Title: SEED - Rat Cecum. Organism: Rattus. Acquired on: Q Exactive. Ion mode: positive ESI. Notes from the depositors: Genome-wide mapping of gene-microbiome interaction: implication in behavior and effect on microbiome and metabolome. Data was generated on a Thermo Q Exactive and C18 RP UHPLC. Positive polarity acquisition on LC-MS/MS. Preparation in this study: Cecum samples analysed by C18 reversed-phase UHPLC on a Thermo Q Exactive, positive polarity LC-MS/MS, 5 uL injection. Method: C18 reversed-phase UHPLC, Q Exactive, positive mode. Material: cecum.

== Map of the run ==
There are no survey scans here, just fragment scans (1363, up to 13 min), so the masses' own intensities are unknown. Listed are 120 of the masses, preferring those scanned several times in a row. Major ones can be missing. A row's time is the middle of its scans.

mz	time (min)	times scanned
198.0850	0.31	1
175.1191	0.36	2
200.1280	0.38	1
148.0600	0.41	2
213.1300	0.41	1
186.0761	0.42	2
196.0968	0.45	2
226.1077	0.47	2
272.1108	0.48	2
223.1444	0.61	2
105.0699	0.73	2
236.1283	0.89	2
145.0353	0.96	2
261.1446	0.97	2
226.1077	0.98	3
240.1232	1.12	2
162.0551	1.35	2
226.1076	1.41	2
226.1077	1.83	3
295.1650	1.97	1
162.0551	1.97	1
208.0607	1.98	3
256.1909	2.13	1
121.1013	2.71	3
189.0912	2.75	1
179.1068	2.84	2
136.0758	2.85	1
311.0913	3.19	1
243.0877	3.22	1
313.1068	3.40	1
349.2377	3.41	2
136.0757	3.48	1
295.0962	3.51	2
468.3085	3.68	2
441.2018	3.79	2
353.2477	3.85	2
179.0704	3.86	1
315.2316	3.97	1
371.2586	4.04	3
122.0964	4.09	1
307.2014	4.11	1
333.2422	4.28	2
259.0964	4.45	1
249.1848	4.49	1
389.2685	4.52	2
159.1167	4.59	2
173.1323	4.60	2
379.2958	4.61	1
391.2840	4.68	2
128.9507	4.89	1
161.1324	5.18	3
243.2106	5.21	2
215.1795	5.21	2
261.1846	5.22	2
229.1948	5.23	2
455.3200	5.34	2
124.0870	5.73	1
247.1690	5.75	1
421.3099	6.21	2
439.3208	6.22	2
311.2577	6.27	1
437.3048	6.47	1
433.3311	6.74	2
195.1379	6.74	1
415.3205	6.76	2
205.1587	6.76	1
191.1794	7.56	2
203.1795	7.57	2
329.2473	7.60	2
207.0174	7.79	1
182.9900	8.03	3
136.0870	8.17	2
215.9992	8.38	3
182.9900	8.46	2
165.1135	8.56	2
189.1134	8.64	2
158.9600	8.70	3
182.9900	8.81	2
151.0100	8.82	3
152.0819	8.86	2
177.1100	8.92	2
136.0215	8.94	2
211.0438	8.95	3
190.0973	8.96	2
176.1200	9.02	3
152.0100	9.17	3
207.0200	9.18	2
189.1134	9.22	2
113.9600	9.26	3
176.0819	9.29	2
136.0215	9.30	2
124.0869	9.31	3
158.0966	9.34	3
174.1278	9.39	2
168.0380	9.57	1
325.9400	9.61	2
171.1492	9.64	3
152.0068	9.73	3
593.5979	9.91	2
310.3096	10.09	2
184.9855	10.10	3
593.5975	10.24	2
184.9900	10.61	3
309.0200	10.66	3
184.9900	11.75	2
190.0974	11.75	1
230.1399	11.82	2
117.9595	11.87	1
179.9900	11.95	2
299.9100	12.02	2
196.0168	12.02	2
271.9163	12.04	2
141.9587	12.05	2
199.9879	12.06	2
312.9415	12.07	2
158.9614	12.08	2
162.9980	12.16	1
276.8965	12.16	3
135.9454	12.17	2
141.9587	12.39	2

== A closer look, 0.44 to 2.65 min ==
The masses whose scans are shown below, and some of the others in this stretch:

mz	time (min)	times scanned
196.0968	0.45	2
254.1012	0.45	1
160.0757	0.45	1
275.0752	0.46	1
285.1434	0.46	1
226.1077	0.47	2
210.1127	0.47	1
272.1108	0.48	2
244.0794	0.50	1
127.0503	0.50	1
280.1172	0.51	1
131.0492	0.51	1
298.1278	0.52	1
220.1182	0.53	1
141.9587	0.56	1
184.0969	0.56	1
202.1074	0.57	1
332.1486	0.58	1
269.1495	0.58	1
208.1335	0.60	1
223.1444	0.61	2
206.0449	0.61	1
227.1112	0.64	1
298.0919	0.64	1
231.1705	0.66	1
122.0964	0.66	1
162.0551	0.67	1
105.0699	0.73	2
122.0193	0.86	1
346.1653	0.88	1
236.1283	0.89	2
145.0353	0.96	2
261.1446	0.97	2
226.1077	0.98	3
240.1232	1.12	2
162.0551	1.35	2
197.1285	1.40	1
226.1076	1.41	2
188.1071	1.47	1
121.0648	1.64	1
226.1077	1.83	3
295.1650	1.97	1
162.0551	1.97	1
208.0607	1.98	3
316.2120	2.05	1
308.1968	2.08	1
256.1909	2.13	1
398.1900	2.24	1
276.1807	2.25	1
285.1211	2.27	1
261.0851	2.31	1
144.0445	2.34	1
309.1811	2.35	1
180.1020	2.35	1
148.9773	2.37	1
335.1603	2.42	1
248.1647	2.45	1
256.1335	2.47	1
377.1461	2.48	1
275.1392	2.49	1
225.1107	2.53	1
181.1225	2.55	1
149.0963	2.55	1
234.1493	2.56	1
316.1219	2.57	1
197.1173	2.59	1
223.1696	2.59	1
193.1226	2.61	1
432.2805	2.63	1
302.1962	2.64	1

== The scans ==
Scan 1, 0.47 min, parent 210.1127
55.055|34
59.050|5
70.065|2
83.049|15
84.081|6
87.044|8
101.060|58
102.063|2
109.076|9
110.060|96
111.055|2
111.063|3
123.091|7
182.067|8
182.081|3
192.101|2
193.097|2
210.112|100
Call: Ion formula C11H16NO3+; adduct and structure open. Estimated probability 0.99.
Fragment ions:
  55.055 = C4H7+
  59.050 = C3H7O+
  83.049 = C5H7O+
  84.081 = C5H10N+
  87.044 = C4H7O2+
  101.060 = C5H9O2+
  110.060 = C6H8NO+
  210.112 = C11H16NO3+ precursor

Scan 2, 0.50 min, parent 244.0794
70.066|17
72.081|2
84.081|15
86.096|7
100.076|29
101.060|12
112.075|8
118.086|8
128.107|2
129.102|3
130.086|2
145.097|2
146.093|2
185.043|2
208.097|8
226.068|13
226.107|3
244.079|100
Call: Ion formula C8H15NNaO6+; adduct and structure open. Another ion of the same compound would help confirm this. Estimated probability 0.93.
Fragment ions:
  70.066 = C4H8N+
  72.081 = C4H10N+
  84.081 = C5H10N+
  86.096 = C5H12N+
  100.076 = C5H10NO+
  101.060 = C5H9O2+
  112.075 = C6H10NO+
  118.086 = C5H12NO2+
  130.086 = C6H12NO2+
  244.079 = C8H15NNaO6+ precursor

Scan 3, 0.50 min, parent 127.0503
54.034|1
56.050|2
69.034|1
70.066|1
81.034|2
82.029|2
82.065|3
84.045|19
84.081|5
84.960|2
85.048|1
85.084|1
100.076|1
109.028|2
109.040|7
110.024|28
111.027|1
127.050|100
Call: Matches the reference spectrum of Thymine. Formula C5H6N2O2, ion [M+H]+, structure Cc1cnc(O)nc1O.
Fragment ions:
  54.034 = C3H4N+
  56.050 = C3H6N+
  82.029 = C4H4NO+
  84.045 = C4H6NO+
  109.040 = C5H5N2O+
  110.024 = C5H4NO2+
  127.050 = C5H7N2O2+ precursor

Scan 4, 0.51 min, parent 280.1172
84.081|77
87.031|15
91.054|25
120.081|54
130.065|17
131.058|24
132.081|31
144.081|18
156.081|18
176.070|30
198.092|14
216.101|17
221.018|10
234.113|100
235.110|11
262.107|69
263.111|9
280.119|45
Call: Ion formula C14H18NO5+; adduct and structure open. Estimated probability 0.99.
Fragment ions:
  84.081 = C5H10N+
  91.054 = C7H7+
  120.081 = C8H10N+
  130.065 = C9H8N+
  132.081 = C9H10N+
  144.081 = C10H10N+
  156.081 = C11H10N+
  176.070 = C10H10NO2+
  198.092 = C13H12NO+
  216.101 = C13H14NO2+
  234.113 = C13H16NO3+
  262.107 = C14H16NO4+
  280.119 = C14H18NO5+ precursor

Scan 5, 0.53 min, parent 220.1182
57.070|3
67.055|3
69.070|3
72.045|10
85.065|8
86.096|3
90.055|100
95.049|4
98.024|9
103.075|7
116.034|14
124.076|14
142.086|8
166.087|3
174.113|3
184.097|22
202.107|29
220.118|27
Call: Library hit: pantothenic acid; C9H17NO5; [M+H]+; CC(C)(CO)C(O)C(=O)NCCC(=O)O.
Fragment ions:
  57.070 = C4H9+
  67.055 = C5H7+
  69.070 = C5H9+
  72.045 = C3H6NO+
  85.065 = C5H9O+
  86.096 = C5H12N+
  90.055 = C3H8NO2+
  95.049 = C6H7O+
  98.024 = C4H4NO2+
  103.075 = C5H11O2+ (*C(O)C(C)(C)CO)
  116.034 = C4H6NO3+ (*C(=O)NCCC(=O)O)
  124.076 = C7H10NO+
  142.086 = C7H12NO2+
  166.087 = C9H12NO2+
  174.113 = C8H16NO3+
  184.097 = C9H14NO3+
  202.107 = C9H16NO4+
  220.118 = C9H18NO5+ precursor

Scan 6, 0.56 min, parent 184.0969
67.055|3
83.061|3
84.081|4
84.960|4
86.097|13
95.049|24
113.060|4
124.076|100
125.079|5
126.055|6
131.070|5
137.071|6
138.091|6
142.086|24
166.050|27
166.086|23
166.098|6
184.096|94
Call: Appears at about the same time as scan 5, and together they fit one molecule, C9H17NO5, as [M+H]+ there and [M+H-2H2O]+ here. That would make the ion C9H14NO3+.
Fragment ions:
  84.081 = C5H10N+
  86.097 = C5H12N+
  95.049 = C6H7O+
  124.076 = C7H10NO+
  126.055 = C6H8NO2+
  131.070 = C6H11O3+
  138.091 = C8H12NO+
  142.086 = C7H12NO2+
  166.086 = C9H12NO2+
  184.096 = C9H14NO3+ precursor

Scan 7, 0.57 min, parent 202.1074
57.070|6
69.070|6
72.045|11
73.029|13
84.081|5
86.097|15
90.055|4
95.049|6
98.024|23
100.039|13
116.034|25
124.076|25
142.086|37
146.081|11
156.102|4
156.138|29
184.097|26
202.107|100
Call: Comes out with scan 5, and together they fit one molecule, C9H17NO5, as [M+H]+ there and [M+H-H2O]+ here. [M+H-H2O]+ of C9H17NO5, probably pantothenic acid, CC(C)(CO)C(O)C(=O)NCCC(=O)O. Estimated probability 0.89.
Fragment ions:
  57.070 = C4H9+
  69.070 = C5H9+
  72.045 = C3H6NO+
  73.029 = C3H5O2+
  84.081 = C5H10N+
  86.097 = C5H12N+
  90.055 = C3H8NO2+
  95.049 = C6H7O+
  98.024 = C4H4NO2+
  100.039 = C4H6NO2+
  116.034 = C4H6NO3+ (*C(=O)NCCC(=O)O)
  124.076 = C7H10NO+
  142.086 = C7H12NO2+
  146.081 = C6H12NO3+ (*NC(=O)C(O)C(C)(C)CO)
  156.102 = C8H14NO2+
  184.097 = C9H14NO3+
  202.107 = C9H16NO4+ precursor
Structure candidates for C9H17NO5 [M+H-H2O]+, most likely first:
  pantothenic acid, CC(C)(CO)C(O)C(=O)NCCC(=O)O, p=89%
  something else, p=11%

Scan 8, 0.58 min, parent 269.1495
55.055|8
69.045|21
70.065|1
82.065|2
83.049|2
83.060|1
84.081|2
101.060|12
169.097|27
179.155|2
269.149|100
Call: Ion formula C13H21N2O4+; adduct and structure open. Another ion of the same compound would help confirm this. Estimated probability 0.92.
Fragment ions:
  55.055 = C4H7+
  69.045 = C3H5N2+
  70.065 = C4H8N+
  82.065 = C5H8N+
  83.049 = C5H7O+
  83.060 = C4H7N2+
  84.081 = C5H10N+
  101.060 = C5H9O2+
  169.097 = C8H13N2O2+
  179.155 = C11H19N2+
  269.149 = C13H21N2O4+ precursor

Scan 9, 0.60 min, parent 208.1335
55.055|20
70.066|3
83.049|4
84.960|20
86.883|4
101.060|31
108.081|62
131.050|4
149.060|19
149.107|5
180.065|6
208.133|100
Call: Ion formula C12H18NO2+; adduct and structure open. Estimated probability 1.00.
Fragment ions:
  55.055 = C4H7+
  70.066 = C4H8N+
  83.049 = C5H7O+
  101.060 = C5H9O2+
  108.081 = C7H10N+
  131.050 = C9H7O+
  149.060 = C9H9O2+
  208.133 = C12H18NO2+ precursor

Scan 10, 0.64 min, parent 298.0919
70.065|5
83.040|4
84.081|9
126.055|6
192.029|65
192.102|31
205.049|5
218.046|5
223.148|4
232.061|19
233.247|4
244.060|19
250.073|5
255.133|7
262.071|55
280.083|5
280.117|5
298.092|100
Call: Likely formula C13H15NO7 ([M+H]+, ion C13H16NO7+). Estimated probability 0.85.
Fragment ions:
  70.065 = C4H8N+
  84.081 = C5H10N+
  126.055 = C6H8NO2+
  192.029 = C9H6NO4+
  192.102 = C11H14NO2+
  205.049 = C11H9O4+
  232.061 = C12H10NO4+
  244.060 = C13H10NO4+
  262.071 = C13H12NO5+
  298.092 = C13H16NO7+ precursor

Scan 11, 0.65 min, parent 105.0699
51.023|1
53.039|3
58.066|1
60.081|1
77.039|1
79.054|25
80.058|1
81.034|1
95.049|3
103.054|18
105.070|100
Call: Ion formula C8H9+; adduct and structure open. Estimated probability 1.00.
Fragment ions:
  53.039 = C4H5+
  79.054 = C6H7+
  105.070 = C8H9+ precursor

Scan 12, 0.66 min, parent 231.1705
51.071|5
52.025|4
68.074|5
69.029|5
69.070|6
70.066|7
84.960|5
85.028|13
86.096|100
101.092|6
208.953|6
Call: Likely formula C11H22N2O3 ([M+H]+, ion C11H23N2O3+). Estimated probability 0.94.
Fragment ions:
  69.070 = C5H9+
  70.066 = C4H8N+
  85.028 = C4H5O2+
  86.096 = C5H12N+

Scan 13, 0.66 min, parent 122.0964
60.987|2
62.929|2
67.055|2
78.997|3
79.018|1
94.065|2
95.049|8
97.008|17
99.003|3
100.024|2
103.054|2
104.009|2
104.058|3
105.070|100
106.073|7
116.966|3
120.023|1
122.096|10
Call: Ion formula C8H12N+; adduct and structure open. Estimated probability 1.00.
Fragment ions:
  105.070 = C8H9+
  122.096 = C8H12N+ precursor

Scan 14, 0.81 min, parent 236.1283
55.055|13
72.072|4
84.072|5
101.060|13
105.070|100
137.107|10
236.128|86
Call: Ion formula C13H18NO3+; adduct and structure open. Estimated probability 0.99.
Fragment ions:
  55.055 = C4H7+
  101.060 = C5H9O2+
  105.070 = C8H9+
  236.128 = C13H18NO3+ precursor

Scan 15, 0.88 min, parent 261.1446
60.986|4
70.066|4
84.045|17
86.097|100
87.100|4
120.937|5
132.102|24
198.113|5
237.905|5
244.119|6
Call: Neutral formula C11H20N2O5 ([M+H]+); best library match gamma-Glutamylleucine, SMILES CC(C)CC(NC(=O)CCC(N)C(=O)O)C(=O)O. Stereochemistry is not determined.
Fragment ions:
  84.045 = C4H6NO+
  86.097 = C5H12N+
  132.102 = C6H14NO2+
  198.113 = C10H16NO3+
  244.119 = C11H18NO5+

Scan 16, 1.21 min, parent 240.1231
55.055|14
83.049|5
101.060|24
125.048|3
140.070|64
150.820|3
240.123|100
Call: Ion formula C12H18NO4+; adduct and structure open. Estimated probability 0.99.
Fragment ions:
  55.055 = C4H7+
  83.049 = C5H7O+
  101.060 = C5H9O2+
  140.070 = C7H10NO2+
  240.123 = C12H18NO4+ precursor

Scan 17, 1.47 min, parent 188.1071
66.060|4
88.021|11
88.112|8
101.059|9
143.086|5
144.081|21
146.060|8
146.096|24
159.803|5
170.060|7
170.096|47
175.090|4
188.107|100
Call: Ion formula C12H14NO+; adduct and structure open. Estimated probability 1.00.
Fragment ions:
  143.086 = C11H11+
  144.081 = C10H10N+
  146.060 = C9H8NO+
  146.096 = C10H12N+
  170.096 = C12H12N+
  188.107 = C12H14NO+ precursor

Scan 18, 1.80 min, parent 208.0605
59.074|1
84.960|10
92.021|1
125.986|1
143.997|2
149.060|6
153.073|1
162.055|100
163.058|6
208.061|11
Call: Likely formula C10H9NO4 ([M+H]+, ion C10H10NO4+). Estimated probability 0.92.
Fragment ions:
  149.060 = C9H9O2+
  162.055 = C9H8NO2+
  208.061 = C10H10NO4+ precursor

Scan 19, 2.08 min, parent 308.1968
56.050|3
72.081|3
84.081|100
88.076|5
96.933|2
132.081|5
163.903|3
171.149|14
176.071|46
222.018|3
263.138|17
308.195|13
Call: Ion formula C16H26N3O3+; adduct and structure open. Estimated probability 0.98.
Fragment ions:
  84.081 = C5H10N+
  88.076 = C4H10NO+
  132.081 = C9H10N+
  171.149 = C9H19N2O+
  176.071 = C10H10NO2+
  263.138 = C14H19N2O3+
  308.195 = C16H26N3O3+ precursor

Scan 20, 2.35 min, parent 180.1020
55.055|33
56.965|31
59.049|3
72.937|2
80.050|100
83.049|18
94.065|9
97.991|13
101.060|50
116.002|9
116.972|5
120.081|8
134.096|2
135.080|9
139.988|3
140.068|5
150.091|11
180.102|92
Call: Ion formula C10H14NO2+; adduct and structure open. Estimated probability 1.00.
Fragment ions:
  55.055 = C4H7+
  80.050 = C5H6N+
  83.049 = C5H7O+
  94.065 = C6H8N+
  101.060 = C5H9O2+
  120.081 = C8H10N+
  135.080 = C9H11O+
  150.091 = C9H12NO+
  180.102 = C10H14NO2+ precursor
Structure candidates for C10H14NO2 [M]+, most likely first:
  carboxybutylpyridinium, O=C(O)CCCC[n+]1ccccc1, p=29%
  something else, p=71%

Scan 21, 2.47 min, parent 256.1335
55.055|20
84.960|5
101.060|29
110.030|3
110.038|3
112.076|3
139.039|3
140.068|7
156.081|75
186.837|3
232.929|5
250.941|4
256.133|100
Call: Likely formula C16H18NO2 ([M]+, ion C16H18NO2+). Estimated probability 0.94.
Fragment ions:
  55.055 = C4H7+
  101.060 = C5H9O2+
  156.081 = C11H10N+
  256.133 = C16H18NO2+ precursor
Structure candidates for C16H18NO2 [M]+, most likely first:
  O=C(O)CCCC[n+]1ccc(-c2ccccc2)cc1 (in silico), p=18%
  O=C(O)CCCC[n+]1cccc(-c2ccccc2)c1 (in silico), p=3%
  something else, p=79%

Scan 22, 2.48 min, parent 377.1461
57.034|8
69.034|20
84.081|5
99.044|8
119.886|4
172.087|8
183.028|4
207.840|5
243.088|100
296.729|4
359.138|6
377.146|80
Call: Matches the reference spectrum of Riboflavin. Formula C17H20N4O6, ion [M+H]+, structure Cc1cc2nc3c(=O)[nH]c(=O)nc-3n(CC(O)C(O)C(O)CO)c2cc1C. Stereochemistry is not determined.
Fragment ions:
  57.034 = C3H5O+
  69.034 = C4H5O+
  99.044 = C5H7O2+
  172.087 = C10H10N3+
  243.088 = C12H11N4O2+ (*n1c2nc(=O)[nH]c(=O)c-2nc2cc(C)c(C)cc21)
  377.146 = C17H21N4O6+ precursor

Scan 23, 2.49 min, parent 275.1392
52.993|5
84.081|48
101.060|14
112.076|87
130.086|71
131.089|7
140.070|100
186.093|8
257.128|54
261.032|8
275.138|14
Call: Likely formula C15H18N2O3 ([M+H]+, ion C15H19N2O3+). Estimated probability 0.96.
Fragment ions:
  84.081 = C5H10N+
  101.060 = C5H9O2+
  112.076 = C6H10NO+
  130.086 = C6H12NO2+
  140.070 = C7H10NO2+
  257.128 = C15H17N2O2+
  275.138 = C15H19N2O3+ precursor
Structure candidates for C15H18N2O3 [M+H]+, most likely first:
  O=C(O)CCCCNCC(=O)c1c[nH]c2ccccc12 (in silico), p=10%
  something else, p=90%

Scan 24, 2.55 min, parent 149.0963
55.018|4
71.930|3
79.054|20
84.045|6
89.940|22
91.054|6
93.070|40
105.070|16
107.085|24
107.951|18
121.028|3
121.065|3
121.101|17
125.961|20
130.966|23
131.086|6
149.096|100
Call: Ion formula C10H13O+; adduct and structure open. Estimated probability 1.00.
Fragment ions:
  55.018 = C3H3O+
  79.054 = C6H7+
  91.054 = C7H7+
  93.070 = C7H9+
  105.070 = C8H9+
  107.085 = C8H11+
  121.065 = C8H9O+
  121.101 = C9H13+
  131.086 = C10H11+
  149.096 = C10H13O+ precursor
Structure candidates for C10H14O2 [M+H-H2O]+, most likely first:
  4-cyclohexa-1,5-dien-1-ylbutanoic acid, O=C(O)CCCC1=CCCC=C1, p=4%
  something else, p=96%

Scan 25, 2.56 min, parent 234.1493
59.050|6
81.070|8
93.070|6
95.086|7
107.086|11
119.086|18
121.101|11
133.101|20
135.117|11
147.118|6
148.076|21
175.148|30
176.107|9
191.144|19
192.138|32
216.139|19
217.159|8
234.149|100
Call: Ion formula probably C14H20NO2+. Estimated probability 0.82.
Fragment ions:
  59.050 = C3H7O+
  81.070 = C6H9+
  93.070 = C7H9+
  95.086 = C7H11+
  107.086 = C8H11+
  119.086 = C9H11+
  121.101 = C9H13+
  133.101 = C10H13+
  135.117 = C10H15+
  147.118 = C11H15+
  148.076 = C9H10NO+
  175.148 = C13H19+
  176.107 = C11H14NO+
  191.144 = C13H19O+
  192.138 = C12H18NO+
  216.139 = C14H18NO+
  234.149 = C14H20NO2+ precursor

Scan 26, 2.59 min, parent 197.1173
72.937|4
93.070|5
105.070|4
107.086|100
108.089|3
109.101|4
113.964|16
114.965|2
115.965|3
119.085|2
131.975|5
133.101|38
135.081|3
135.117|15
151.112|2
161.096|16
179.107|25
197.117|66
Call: C11H16O3, [M+H]+: Loliolide or an isomer (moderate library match). CC1(C)CC(O)CC2(C)OC(=O)C=C12.
Fragment ions:
  93.070 = C7H9+
  105.070 = C8H9+
  107.086 = C8H11+
  109.101 = C8H13+
  119.085 = C9H11+
  133.101 = C10H13+
  135.081 = C9H11O+
  135.117 = C10H15+
  151.112 = C10H15O+
  161.096 = C11H13O+
  179.107 = C11H15O2+
  197.117 = C11H17O3+ precursor

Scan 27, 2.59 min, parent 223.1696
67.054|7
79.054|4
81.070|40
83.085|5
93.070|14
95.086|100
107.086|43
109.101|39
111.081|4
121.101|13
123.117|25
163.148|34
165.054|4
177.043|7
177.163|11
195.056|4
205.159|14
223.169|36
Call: Ion formula C14H23O2+; adduct and structure open. Estimated probability 1.00.
Fragment ions:
  67.054 = C5H7+
  79.054 = C6H7+
  81.070 = C6H9+
  83.085 = C6H11+
  93.070 = C7H9+
  95.086 = C7H11+
  107.086 = C8H11+
  109.101 = C8H13+
  121.101 = C9H13+
  123.117 = C9H15+
  163.148 = C12H19+
  177.163 = C13H21+
  205.159 = C14H21O+
  223.169 = C14H23O2+ precursor

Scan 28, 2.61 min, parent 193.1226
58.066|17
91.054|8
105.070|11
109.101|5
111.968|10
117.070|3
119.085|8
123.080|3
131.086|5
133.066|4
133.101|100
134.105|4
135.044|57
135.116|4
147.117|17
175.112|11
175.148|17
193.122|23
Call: Ion formula C12H17O2+; adduct and structure open. Estimated probability 1.00.
Fragment ions:
  91.054 = C7H7+
  105.070 = C8H9+
  109.101 = C8H13+
  119.085 = C9H11+
  131.086 = C10H11+
  133.066 = C9H9O+
  133.101 = C10H13+
  135.044 = C8H7O2+
  135.116 = C10H15+
  147.117 = C11H15+
  175.112 = C12H15O+
  193.122 = C12H17O2+ precursor
Structure candidates for C12H16O2 [M+H]+, most likely first:
  CC(=O)OC1CC2CC1C1CC=CC21, p=22%
  C=C(C)C1C=CC2(C)OC(=O)CC2C1, p=6%
  something else, p=72%

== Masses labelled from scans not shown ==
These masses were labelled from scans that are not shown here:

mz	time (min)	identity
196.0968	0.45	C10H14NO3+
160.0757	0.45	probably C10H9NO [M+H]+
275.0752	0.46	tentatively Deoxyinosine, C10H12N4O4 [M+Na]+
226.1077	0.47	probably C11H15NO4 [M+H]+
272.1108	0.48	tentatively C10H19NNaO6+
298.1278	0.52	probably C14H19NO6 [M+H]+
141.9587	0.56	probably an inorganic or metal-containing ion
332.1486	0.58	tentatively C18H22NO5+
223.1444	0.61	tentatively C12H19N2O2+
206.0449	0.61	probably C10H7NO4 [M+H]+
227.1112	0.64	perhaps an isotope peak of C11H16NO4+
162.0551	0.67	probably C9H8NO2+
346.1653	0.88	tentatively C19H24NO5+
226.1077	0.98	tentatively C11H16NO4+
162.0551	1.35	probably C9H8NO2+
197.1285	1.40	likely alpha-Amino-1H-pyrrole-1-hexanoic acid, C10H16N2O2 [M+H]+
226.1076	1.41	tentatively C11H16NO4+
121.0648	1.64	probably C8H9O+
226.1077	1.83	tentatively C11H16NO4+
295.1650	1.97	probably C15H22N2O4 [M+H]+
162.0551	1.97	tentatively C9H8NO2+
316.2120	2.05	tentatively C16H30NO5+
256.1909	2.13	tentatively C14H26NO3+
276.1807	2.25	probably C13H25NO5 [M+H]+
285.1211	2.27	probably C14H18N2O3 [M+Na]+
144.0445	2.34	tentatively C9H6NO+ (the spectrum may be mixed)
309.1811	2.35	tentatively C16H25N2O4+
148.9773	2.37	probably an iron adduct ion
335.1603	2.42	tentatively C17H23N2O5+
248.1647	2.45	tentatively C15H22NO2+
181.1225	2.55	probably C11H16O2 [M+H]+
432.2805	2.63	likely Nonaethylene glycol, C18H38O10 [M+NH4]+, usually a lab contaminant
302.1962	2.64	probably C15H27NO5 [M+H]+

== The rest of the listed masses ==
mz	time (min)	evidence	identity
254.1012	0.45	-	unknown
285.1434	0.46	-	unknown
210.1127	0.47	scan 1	C11H16NO3+
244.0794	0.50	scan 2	probably C8H15NNaO6+
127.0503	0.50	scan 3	putatively Thymine, C5H6N2O2 [M+H]+
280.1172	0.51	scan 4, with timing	probably [M+H-H2O]+ of the molecule that gives 298.1278 (C14H19NO6)
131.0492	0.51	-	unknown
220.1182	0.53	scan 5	putatively pantothenic acid, C9H17NO5 [M+H]+
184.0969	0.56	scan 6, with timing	probably [M+H-2H2O]+ of the molecule that gives 220.1182 (putatively pantothenic acid)
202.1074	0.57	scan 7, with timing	probably [M+H-H2O]+ of the molecule that gives 220.1182 (putatively pantothenic acid)
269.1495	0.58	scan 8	probably C13H21N2O4+
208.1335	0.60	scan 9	C12H18NO2+
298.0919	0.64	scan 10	probably C13H15NO7 [M+H]+
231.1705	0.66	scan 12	probably C11H22N2O3 [M+H]+
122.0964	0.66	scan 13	C8H12N+
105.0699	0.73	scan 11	C8H9+
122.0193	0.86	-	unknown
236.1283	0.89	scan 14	C13H18NO3+
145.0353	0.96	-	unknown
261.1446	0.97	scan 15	putatively gamma-Glutamylleucine or an isomer, C11H20N2O5 [M+H]+
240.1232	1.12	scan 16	C12H18NO4+
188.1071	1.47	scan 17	C12H14NO+
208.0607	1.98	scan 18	probably C10H9NO4 [M+H]+
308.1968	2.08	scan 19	C16H26N3O3+
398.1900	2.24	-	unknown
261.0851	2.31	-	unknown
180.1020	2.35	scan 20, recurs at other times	C10H14NO2+ (perhaps background, or a peak's tail)
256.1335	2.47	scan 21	probably C16H18NO2 [M]+
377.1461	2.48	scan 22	putatively Riboflavin, C17H20N4O6 [M+H]+
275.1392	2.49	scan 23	probably C15H18N2O3 [M+H]+
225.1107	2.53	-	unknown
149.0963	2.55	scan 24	C10H13O+
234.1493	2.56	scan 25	tentatively C14H20NO2+
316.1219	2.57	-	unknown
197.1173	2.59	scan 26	tentatively Loliolide or an isomer, C11H16O3 [M+H]+
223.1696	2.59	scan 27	C14H23O2+
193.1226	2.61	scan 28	C12H17O2+

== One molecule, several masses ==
- At 0.52 min, 2 masses probably come from one molecule, C14H19NO6: 298.1278 [M+H]+ and 280.1172 [M+H-H2O]+.
- At 0.53 min, 3 masses probably come from one molecule, putatively pantothenic acid (C9H17NO5): 220.1182 [M+H]+, 202.1074 [M+H-H2O]+ and 184.0969 [M+H-2H2O]+.